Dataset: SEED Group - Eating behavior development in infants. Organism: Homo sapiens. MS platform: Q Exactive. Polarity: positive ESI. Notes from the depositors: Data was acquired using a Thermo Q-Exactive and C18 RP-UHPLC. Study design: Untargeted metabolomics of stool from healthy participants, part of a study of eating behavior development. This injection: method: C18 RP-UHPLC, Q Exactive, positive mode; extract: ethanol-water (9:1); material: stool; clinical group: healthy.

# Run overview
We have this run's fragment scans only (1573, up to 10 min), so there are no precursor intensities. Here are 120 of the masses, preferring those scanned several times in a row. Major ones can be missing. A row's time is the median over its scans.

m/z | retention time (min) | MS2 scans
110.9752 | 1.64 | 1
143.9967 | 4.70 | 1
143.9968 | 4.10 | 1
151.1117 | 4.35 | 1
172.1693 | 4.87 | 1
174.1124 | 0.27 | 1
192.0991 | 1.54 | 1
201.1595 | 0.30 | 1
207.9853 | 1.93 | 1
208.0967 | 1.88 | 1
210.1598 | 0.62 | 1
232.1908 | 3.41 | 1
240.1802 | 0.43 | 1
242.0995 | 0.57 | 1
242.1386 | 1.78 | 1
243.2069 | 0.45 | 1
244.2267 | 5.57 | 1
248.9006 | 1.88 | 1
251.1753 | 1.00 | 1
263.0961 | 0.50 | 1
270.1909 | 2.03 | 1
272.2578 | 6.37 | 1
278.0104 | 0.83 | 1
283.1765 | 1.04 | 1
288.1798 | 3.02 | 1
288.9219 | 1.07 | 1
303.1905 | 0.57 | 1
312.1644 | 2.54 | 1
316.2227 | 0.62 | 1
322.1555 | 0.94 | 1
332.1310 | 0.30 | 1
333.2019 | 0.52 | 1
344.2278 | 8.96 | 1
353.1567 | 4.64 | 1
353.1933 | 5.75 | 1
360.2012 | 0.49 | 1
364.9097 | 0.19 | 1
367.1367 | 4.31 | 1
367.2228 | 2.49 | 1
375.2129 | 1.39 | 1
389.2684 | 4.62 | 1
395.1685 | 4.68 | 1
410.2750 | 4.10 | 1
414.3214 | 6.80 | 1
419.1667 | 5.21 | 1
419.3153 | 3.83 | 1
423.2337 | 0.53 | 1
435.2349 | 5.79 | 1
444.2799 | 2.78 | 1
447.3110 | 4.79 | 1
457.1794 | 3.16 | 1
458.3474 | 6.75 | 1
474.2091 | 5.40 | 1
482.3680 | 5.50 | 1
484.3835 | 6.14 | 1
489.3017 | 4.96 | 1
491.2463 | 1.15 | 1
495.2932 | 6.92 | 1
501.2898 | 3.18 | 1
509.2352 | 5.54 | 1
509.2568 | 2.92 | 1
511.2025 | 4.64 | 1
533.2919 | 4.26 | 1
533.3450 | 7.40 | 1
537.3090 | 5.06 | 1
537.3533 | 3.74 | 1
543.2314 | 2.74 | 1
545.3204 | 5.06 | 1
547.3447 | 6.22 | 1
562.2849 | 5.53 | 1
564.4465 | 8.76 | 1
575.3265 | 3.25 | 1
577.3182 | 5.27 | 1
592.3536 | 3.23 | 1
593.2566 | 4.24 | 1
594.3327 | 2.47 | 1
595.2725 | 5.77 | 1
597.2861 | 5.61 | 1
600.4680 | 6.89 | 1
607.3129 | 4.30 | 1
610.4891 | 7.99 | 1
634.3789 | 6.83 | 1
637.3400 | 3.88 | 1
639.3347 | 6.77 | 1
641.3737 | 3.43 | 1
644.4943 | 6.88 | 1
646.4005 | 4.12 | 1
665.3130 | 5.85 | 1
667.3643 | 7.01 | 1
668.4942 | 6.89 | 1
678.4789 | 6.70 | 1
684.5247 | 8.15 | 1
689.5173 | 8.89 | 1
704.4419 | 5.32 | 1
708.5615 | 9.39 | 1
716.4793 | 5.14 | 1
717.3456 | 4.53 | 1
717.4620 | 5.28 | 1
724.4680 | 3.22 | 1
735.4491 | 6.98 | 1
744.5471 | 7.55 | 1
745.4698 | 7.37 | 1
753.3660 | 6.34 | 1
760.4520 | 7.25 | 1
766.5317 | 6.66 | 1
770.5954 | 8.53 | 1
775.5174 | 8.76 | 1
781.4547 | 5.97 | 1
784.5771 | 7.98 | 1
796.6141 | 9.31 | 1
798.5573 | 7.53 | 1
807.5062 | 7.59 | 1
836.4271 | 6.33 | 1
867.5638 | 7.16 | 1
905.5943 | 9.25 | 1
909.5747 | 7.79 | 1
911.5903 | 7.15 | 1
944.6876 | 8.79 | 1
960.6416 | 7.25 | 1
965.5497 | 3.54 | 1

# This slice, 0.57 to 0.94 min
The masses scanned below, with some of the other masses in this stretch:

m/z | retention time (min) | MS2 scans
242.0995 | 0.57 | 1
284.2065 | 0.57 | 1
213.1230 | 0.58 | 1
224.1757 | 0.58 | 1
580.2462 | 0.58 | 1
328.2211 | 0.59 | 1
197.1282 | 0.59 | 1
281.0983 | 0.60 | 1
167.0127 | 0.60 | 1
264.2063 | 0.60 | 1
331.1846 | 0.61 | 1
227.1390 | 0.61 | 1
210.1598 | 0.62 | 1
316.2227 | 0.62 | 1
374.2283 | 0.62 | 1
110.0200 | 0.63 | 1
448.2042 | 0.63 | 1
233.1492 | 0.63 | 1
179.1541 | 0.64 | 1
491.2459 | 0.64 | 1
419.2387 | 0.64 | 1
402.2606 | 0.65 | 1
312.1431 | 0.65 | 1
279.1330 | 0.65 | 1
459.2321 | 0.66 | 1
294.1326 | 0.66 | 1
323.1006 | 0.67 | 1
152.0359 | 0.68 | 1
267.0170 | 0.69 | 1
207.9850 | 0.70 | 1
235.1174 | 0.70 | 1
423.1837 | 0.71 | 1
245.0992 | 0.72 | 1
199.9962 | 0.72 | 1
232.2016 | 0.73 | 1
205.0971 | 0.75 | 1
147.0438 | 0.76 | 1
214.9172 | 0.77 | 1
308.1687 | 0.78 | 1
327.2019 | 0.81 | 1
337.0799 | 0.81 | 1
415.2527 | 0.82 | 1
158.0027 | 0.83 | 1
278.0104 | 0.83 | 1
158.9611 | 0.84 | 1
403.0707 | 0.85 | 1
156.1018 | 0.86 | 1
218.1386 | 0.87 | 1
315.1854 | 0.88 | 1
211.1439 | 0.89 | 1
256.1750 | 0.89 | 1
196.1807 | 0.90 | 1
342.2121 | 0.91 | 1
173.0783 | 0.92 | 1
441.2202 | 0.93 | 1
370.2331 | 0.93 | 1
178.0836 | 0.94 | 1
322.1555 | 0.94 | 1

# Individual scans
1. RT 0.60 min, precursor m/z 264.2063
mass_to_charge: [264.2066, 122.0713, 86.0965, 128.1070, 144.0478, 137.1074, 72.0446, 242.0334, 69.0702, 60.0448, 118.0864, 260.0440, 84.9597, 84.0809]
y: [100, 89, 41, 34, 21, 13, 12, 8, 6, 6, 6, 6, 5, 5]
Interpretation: Small ions: 137.1074 C8H13N2+, 128.1070 C7H14NO+, 122.0713 C6H8N3+, 86.0965 C5H12N+, 84.0809 C5H10N+, 72.0446 C3H6NO+, 69.0702 C5H9+, 60.0448 C2H6NO+. Formula candidates: C15H26N3O+ 0.21. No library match.

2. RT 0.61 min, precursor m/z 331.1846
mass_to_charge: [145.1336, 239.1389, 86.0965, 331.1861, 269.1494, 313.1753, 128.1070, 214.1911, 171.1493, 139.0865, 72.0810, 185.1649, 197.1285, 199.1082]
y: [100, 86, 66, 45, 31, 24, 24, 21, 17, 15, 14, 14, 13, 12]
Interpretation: Tentative composition C15H27N2O6+. A better scan would help confirm this.
Annotated peaks:
- 72.0810: C4H10N+
- 86.0965: C5H12N+
- 128.1070: C7H14NO+
- 139.0865: C7H11N2O+
- 145.1336: C7H17N2O+
- 171.1493: C9H19N2O+
- 185.1649: C10H21N2O+
- 197.1285: C10H17N2O2+
- 199.1082: C9H15N2O3+
- 239.1389: C12H19N2O3+
- 269.1494: C13H21N2O4+
- 313.1753: C15H25N2O5+
- 331.1861: C15H27N2O6+ precursor
Possible structures for C15H26N2O6 [M+H]+ (probability):
- CC(C)CC1NC(=O)C(C)N(C2OC(C)C(O)C(O)C2O)C1=O (6%)
- C=CCOC(=O)NCCCCC(NC(=O)OC(C)(C)C)C(=O)O (6%)
- something else (88%)

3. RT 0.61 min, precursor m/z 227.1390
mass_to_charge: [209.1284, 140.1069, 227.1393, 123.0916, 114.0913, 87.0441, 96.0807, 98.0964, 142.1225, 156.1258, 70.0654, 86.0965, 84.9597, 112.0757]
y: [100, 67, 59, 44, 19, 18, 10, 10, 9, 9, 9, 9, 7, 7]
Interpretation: Ion C11H19N2O3+, likely [M+H]+ of C11H18N2O3; structure open.
Annotated peaks:
- 70.0654: C4H8N+
- 86.0965: C5H12N+
- 87.0441: C4H7O2+
- 96.0807: C6H10N+
- 98.0964: C6H12N+
- 112.0757: C6H10NO+
- 114.0913: C6H12NO+
- 123.0916: C7H11N2+
- 140.1069: C8H14NO+
- 142.1225: C8H16NO+
- 209.1284: C11H17N2O2+
- 227.1393: C11H19N2O3+ precursor

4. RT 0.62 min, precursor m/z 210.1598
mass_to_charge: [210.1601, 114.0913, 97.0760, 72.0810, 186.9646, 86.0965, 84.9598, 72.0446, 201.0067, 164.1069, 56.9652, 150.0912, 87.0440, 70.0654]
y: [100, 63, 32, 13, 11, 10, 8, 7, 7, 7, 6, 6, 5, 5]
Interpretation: Tentative composition C11H20N3O+.
Annotated peaks:
- 70.0654: C4H8N+
- 72.0446: C3H6NO+
- 72.0810: C4H10N+
- 86.0965: C5H12N+
- 97.0760: C5H9N2+
- 114.0913: C6H12NO+
- 150.0912: C9H12NO+
- 164.1069: C10H14NO+
- 210.1601: C11H20N3O+ precursor

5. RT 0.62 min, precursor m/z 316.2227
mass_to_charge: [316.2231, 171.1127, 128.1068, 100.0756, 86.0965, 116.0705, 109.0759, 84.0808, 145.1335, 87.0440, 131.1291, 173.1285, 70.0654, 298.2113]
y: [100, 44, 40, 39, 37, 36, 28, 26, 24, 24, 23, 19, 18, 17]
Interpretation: Tentative composition C15H30N3O4+.
Annotated peaks:
- 70.0654: C4H8N+
- 84.0808: C5H10N+
- 86.0965: C5H12N+
- 87.0440: C4H7O2+
- 100.0756: C5H10NO+
- 109.0759: C6H9N2+
- 116.0705: C5H10NO2+
- 128.1068: C7H14NO+
- 145.1335: C7H17N2O+
- 171.1127: C8H15N2O2+
- 173.1285: C8H17N2O2+
- 316.2231: C15H30N3O4+ precursor
Possible structures for C15H29N3O4 [M+H]+ (probability):
- CCC(C)C(NC(=O)NCCCN1CCOCC1)C(=O)OC (35%)
- something else (65%)

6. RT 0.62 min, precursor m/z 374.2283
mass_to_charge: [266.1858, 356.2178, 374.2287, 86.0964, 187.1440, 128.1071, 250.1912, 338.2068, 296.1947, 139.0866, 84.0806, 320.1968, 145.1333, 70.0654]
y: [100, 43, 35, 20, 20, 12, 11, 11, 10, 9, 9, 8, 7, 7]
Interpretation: Composition C17H32N3O6+; not identified further.
Annotated peaks:
- 70.0654: C4H8N+
- 84.0806: C5H10N+
- 86.0964: C5H12N+
- 128.1071: C7H14NO+
- 139.0866: C7H11N2O+
- 145.1333: C7H17N2O+
- 187.1440: C9H19N2O2+
- 250.1912: C14H24N3O+
- 266.1858: C14H24N3O2+
- 320.1968: C17H26N3O3+
- 338.2068: C17H28N3O4+
- 356.2178: C17H30N3O5+
- 374.2287: C17H32N3O6+ precursor

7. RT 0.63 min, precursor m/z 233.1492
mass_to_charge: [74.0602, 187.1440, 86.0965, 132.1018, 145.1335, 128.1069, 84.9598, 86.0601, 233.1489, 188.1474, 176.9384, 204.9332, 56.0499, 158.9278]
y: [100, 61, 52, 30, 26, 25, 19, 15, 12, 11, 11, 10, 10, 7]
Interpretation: Ion C10H21N2O4+, likely [M+H]+ of C10H20N2O4; structure open. Class: Carboxylic acids and derivatives.
Annotated peaks:
- 56.0499: C3H6N+
- 74.0602: C3H8NO+
- 86.0601: C4H8NO+
- 86.0965: C5H12N+
- 128.1069: C7H14NO+
- 132.1018: C6H14NO2+
- 145.1335: C7H17N2O+
- 187.1440: C9H19N2O2+
- 233.1489: C10H21N2O4+ precursor
Possible structures for C10H20N2O4 [M+H]+ (probability):
- Threonylleucine, CC(C)CC(NC(=O)C(N)C(C)O)C(=O)O (17%)
- Thr-Ile, CCC(C)C(NC(=O)C(N)C(C)O)C(=O)O (8%)
- something else (75%)

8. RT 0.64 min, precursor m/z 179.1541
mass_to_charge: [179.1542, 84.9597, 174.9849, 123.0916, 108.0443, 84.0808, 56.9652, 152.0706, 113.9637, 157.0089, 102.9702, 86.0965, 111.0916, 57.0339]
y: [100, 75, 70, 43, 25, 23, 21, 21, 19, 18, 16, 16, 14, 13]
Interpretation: Tentative composition C11H19N2+. A better scan would help confirm this. Much of the strong signal is not assigned to this ion.

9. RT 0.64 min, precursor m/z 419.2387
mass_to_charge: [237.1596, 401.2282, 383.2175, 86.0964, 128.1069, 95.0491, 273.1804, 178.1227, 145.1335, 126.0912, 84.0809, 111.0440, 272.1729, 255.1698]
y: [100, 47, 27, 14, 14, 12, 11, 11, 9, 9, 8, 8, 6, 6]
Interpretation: Ion C19H35N2O8+, likely [M+H]+ of C19H34N2O8; structure open.
Annotated peaks:
- 84.0809: C5H10N+
- 86.0964: C5H12N+
- 95.0491: C6H7O+
- 111.0440: C6H7O2+
- 126.0912: C7H12NO+
- 128.1069: C7H14NO+
- 145.1335: C7H17N2O+
- 178.1227: C11H16NO+
- 237.1596: C13H21N2O2+
- 255.1698: C13H23N2O3+
- 273.1804: C13H25N2O4+
- 383.2175: C19H31N2O6+
- 401.2282: C19H33N2O7+

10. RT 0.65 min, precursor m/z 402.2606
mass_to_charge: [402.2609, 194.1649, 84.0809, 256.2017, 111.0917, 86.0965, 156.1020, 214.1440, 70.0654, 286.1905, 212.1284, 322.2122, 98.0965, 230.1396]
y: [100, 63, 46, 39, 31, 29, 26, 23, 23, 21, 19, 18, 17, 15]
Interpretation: Small ions: 156.1020 C8H14NO2+, 111.0917 C6H11N2+, 98.0965 C6H12N+, 86.0965 C5H12N+, 84.0809 C5H10N+, 70.0654 C4H8N+. Formula candidates: C19H36N3O6+ 0.10. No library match.

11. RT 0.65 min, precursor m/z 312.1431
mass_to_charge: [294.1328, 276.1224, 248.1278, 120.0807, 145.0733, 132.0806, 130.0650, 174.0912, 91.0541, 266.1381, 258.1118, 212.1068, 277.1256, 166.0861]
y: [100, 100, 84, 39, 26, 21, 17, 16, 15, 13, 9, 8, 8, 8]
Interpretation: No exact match. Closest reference: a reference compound, O=CC(NC(Cc1ccccc1)C(=O)O)C(O)C(O)C(O)CO ([M+H]+ 328.1391), shifted by -15.9949 (-O). Formula C15H21NO6, [M+H]+. The link is tentative.
Annotated peaks:
- 91.0541: C7H7+
- 120.0807: C8H10N+
- 130.0650: C9H8N+
- 132.0806: C9H10N+
- 166.0861: C9H12NO2+
- 174.0912: C11H12NO+
- 212.1068: C14H14NO+
- 248.1278: C14H18NO3+
- 258.1118: C15H16NO3+
- 266.1381: C14H20NO4+
- 276.1224: C15H18NO4+
- 294.1328: C15H20NO5+

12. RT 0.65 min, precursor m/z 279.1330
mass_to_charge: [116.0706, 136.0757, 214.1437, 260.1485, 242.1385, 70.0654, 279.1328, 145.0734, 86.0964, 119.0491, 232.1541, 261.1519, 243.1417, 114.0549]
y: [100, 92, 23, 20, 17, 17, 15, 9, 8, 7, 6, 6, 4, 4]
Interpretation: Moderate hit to tyrosyl-proline, NC(Cc1ccc(O)cc1)C(=O)N1CCCC1C(=O)O; C14H18N2O4 as [M+H]+. The formula is firmer than the structure. Compound class: Organic acids and derivatives > Carboxylic acids and derivatives.
Annotated peaks:
- 70.0654: C4H8N+
- 114.0549: C5H8NO2+
- 116.0706: C5H10NO2+
- 119.0491: C8H7O+
- 136.0757: C8H10NO+
- 279.1328: C14H19N2O4+ precursor

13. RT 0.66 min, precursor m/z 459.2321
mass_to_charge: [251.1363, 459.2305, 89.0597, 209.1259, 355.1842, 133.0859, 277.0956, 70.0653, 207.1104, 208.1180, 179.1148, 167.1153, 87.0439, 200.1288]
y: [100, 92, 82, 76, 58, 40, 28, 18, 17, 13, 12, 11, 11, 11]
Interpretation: Small ions: 89.0597 C4H9O2+, 87.0439 C4H7O2+, 70.0653 C4H8N+. No confident formula. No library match.

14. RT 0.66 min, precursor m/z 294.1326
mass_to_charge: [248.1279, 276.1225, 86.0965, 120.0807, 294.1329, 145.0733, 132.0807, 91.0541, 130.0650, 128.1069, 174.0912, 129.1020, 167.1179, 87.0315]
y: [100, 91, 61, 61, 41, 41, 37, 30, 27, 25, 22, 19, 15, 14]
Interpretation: Elutes with scan 11, and together they fit one molecule, C15H21NO6, as [M+H]+ there and [M+H-H2O]+ here. So this ion is probably C15H20NO5+.
Annotated peaks:
- 86.0965: C5H12N+
- 91.0541: C7H7+
- 120.0807: C8H10N+
- 128.1069: C7H14NO+
- 130.0650: C9H8N+
- 132.0807: C9H10N+
- 174.0912: C11H12NO+
- 248.1279: C14H18NO3+
- 276.1225: C15H18NO4+
- 294.1329: C15H20NO5+ precursor

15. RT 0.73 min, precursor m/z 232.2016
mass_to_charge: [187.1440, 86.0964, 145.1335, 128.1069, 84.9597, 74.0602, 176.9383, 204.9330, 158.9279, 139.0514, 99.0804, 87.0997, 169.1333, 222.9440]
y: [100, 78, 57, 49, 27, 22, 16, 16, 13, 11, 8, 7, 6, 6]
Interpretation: Ion C11H26N3O2+, likely [M+NH4]+ of C11H22N2O2; structure open. Class: Carboxylic acids and derivatives.
Annotated peaks:
- 74.0602: C3H8NO+
- 86.0964: C5H12N+
- 99.0804: C6H11O+
- 128.1069: C7H14NO+
- 145.1335: C7H17N2O+
- 169.1333: C9H17N2O+
- 187.1440: C9H19N2O2+

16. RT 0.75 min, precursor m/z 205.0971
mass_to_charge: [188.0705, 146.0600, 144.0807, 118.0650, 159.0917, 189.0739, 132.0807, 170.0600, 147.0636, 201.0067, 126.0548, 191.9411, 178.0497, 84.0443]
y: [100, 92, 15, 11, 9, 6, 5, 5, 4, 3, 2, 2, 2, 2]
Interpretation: Neutral formula C11H12N2O2 ([M+H]+); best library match Tryptophan, SMILES NC(Cc1c[nH]c2ccccc12)C(=O)O. The isomer O=C(O)CNCc1c[nH]c2ccccc12 fits about as well. Compound class: Indoles and derivatives.
Annotated peaks:
- 118.0650: C8H8N+
- 132.0807: C9H10N+
- 144.0807: C10H10N+
- 146.0600: C9H8NO+
- 159.0917: C10H11N2+
- 170.0600: C11H8NO+
- 188.0705: C11H10NO2+

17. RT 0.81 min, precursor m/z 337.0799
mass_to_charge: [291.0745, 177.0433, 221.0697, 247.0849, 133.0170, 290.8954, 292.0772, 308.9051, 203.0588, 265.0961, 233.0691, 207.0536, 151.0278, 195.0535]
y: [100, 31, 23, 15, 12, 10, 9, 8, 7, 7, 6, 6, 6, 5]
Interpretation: Likely metal adduct ion.

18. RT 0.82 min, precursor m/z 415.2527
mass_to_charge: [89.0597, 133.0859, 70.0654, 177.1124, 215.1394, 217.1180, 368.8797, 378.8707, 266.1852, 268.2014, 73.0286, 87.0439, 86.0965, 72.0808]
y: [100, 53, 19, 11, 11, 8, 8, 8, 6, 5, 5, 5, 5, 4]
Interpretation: Small ions: 89.0597 C4H9O2+, 87.0439 C4H7O2+, 73.0286 C3H5O2+, 70.0654 C4H8N+. No confident formula. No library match.

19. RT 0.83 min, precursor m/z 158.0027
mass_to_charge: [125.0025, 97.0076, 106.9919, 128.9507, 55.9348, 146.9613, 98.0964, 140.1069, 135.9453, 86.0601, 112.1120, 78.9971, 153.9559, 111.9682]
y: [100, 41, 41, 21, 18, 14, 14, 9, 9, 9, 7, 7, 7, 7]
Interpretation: No confident formula. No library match.

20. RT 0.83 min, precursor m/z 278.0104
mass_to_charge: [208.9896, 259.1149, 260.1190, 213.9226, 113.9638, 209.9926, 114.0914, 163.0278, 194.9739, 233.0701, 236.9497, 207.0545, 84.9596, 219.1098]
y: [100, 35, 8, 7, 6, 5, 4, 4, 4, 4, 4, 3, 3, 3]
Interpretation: Reads as iron adduct ion (FeC8H15N2O3Cl+).

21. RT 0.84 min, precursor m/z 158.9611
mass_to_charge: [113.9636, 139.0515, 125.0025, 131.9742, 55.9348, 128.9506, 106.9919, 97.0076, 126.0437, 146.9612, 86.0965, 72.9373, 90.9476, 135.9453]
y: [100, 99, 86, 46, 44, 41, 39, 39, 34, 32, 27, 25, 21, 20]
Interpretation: Reads as iron adduct ion (FeC3H5NO3+).

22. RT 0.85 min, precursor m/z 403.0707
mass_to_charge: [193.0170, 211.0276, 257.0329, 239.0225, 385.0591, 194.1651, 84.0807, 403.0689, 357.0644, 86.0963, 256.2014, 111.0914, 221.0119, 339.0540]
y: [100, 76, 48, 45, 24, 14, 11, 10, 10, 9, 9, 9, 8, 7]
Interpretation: Losses from the precursor: H2O to 385.0591. Small ions: 111.0914 C6H11N2+, 86.0963 C5H12N+, 84.0807 C5H10N+. Formula candidates: C17H15N4O6S+ 0.16. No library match.

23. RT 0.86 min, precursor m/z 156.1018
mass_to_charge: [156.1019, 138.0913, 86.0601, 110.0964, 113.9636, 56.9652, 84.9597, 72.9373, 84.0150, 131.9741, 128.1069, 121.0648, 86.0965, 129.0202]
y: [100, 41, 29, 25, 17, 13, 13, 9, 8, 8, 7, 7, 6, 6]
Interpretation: Composition C8H14NO2+; not identified further.
Annotated peaks:
- 86.0601: C4H8NO+
- 86.0965: C5H12N+
- 110.0964: C7H12N+
- 121.0648: C8H9O+
- 128.1069: C7H14NO+
- 138.0913: C8H12NO+
- 156.1019: C8H14NO2+ precursor

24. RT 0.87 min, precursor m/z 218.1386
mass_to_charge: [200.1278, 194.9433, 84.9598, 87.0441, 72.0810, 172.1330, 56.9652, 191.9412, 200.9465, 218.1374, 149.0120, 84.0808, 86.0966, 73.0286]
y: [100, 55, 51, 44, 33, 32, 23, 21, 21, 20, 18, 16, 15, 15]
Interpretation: Composition C10H20NO4+; not identified further.
Annotated peaks:
- 72.0810: C4H10N+
- 73.0286: C3H5O2+
- 84.0808: C5H10N+
- 86.0966: C5H12N+
- 87.0441: C4H7O2+
- 172.1330: C9H18NO2+
- 200.1278: C10H18NO3+
- 218.1374: C10H20NO4+ precursor

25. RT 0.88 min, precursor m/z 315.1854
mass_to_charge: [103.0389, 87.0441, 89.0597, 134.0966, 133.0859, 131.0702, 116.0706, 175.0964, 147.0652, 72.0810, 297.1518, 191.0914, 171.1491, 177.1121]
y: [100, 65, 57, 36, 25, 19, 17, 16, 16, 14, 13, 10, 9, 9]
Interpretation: Small ions: 171.1491 C9H19N2O+, 134.0966 C9H12N+, 116.0706 C5H10NO2+, 103.0389 C4H7O3+, 89.0597 C4H9O2+, 87.0441 C4H7O2+, 72.0810 C4H10N+. No confident formula. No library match.

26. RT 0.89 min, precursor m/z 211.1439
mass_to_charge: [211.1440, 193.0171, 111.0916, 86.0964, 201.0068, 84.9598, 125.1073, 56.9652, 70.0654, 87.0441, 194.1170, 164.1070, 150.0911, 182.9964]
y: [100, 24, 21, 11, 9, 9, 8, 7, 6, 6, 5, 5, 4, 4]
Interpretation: Ion C11H19N2O2+, likely [M+NH4]+ of C11H15NO2; structure open.
Annotated peaks:
- 70.0654: C4H8N+
- 86.0964: C5H12N+
- 87.0441: C4H7O2+
- 111.0916: C6H11N2+
- 125.1073: C7H13N2+
- 150.0911: C9H12NO+
- 164.1070: C10H14NO+
- 194.1170: C11H16NO2+
- 211.1440: C11H19N2O2+ precursor

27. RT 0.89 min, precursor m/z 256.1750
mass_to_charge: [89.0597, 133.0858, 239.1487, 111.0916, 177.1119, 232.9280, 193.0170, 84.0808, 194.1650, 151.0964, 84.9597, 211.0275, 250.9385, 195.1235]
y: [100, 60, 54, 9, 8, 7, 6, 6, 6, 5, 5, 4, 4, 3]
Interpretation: [M+NH4]+ of C10H22O6; probably pentaethylene glycol, OCCOCCOCCOCCOCCO or a near isomer. Class: Organooxygen compounds.
Annotated peaks:
- 89.0597: C4H9O2+
- 151.0964: C6H15O4+
- 177.1119: C8H17O4+
- 239.1487: C10H23O6+
Possible structures for C10H22O6 [M+NH4]+ (probability):
- pentaethylene glycol, OCCOCCOCCOCCOCCO (44%)
- something else (56%)

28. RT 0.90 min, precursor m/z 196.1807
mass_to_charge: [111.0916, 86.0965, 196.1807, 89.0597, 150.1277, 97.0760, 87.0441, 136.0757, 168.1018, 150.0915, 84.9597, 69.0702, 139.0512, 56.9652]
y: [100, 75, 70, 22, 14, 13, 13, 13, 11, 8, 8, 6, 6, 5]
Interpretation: Tentative composition C11H22N3+.
Annotated peaks:
- 69.0702: C5H9+
- 86.0965: C5H12N+
- 97.0760: C5H9N2+
- 111.0916: C6H11N2+
- 150.1277: C10H16N+
- 196.1807: C11H22N3+ precursor
Possible structures for C11H21N3 [M+H]+ (probability):
- di(piperidin-1-yl)methanimine, N=C(N1CCCCC1)N1CCCCC1 (23%)
- something else (77%)

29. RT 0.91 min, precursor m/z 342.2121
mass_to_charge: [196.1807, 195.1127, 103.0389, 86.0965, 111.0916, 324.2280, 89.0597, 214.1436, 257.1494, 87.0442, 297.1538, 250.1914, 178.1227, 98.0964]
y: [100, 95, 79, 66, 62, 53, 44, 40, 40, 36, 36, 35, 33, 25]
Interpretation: Tentative composition C14H32NO8+.
Annotated peaks:
- 87.0442: C4H7O2+
- 89.0597: C4H9O2+
- 103.0389: C4H7O3+
- 178.1227: C11H16NO+
- 214.1436: C11H20NO3+
- 297.1538: C12H25O8+

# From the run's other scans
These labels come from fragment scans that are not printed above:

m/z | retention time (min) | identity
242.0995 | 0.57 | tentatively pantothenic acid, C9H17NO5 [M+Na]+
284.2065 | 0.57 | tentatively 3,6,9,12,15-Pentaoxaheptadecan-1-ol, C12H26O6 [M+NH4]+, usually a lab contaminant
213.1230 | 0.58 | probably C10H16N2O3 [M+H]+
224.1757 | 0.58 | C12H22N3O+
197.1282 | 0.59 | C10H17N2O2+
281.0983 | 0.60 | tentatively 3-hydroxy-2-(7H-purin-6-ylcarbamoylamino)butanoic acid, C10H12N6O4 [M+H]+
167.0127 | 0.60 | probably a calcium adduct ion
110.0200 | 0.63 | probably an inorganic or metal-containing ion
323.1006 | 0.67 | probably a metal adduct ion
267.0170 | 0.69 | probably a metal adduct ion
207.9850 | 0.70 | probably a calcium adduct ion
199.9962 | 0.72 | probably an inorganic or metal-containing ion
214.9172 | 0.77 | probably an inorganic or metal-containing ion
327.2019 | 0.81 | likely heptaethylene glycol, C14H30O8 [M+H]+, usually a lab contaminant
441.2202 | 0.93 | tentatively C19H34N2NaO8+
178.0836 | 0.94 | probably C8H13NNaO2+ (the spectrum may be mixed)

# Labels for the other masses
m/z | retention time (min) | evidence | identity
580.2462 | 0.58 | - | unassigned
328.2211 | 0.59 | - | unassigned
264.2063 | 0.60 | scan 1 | unassigned
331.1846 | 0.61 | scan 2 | tentatively C15H27N2O6+
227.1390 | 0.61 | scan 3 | probably C11H18N2O3 [M+H]+
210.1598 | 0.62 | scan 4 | tentatively C11H20N3O+
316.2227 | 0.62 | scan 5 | tentatively C15H30N3O4+
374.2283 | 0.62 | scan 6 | C17H32N3O6+
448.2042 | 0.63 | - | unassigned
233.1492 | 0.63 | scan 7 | probably C10H20N2O4 [M+H]+
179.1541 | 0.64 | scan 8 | tentatively C11H19N2+ (the spectrum may be mixed)
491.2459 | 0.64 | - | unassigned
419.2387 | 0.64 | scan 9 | probably C19H34N2O8 [M+H]+
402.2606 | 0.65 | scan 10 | unassigned
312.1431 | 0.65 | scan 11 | probably C15H21NO6 [M+H]+
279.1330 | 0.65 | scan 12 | tentatively tyrosyl-proline or an isomer, C14H18N2O4 [M+H]+
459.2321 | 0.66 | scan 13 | unassigned
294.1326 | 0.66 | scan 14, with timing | probably [M+H-H2O]+ of the molecule that gives 312.1431 (C15H21NO6)
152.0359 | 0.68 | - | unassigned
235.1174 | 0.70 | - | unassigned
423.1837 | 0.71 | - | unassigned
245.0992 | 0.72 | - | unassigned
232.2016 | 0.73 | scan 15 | probably C11H22N2O2 [M+NH4]+
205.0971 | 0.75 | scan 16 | putatively Tryptophan or an isomer, C11H12N2O2 [M+H]+
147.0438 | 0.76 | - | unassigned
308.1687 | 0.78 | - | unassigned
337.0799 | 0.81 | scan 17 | probably a metal adduct ion
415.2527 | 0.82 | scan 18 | unassigned
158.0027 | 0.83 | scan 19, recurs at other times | unassigned (perhaps background, or a peak's tail)
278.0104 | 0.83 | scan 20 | probably an iron adduct ion
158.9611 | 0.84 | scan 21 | probably an iron adduct ion
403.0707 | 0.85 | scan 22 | unassigned
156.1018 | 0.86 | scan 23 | C8H14NO2+
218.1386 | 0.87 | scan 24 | C10H20NO4+
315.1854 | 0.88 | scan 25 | unassigned
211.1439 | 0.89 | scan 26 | probably C11H15NO2 [M+NH4]+
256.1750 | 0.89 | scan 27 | likely pentaethylene glycol or an isomer, C10H22O6 [M+NH4]+, usually a lab contaminant
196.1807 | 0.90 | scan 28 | tentatively C11H22N3+
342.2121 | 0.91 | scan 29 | tentatively C14H32NO8+
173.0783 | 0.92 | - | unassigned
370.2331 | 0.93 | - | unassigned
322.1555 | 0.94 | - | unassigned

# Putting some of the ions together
- At 0.65 min, 2 masses probably come from one molecule, C15H21NO6: 312.1431 [M+H]+ and 294.1326 [M+H-H2O]+.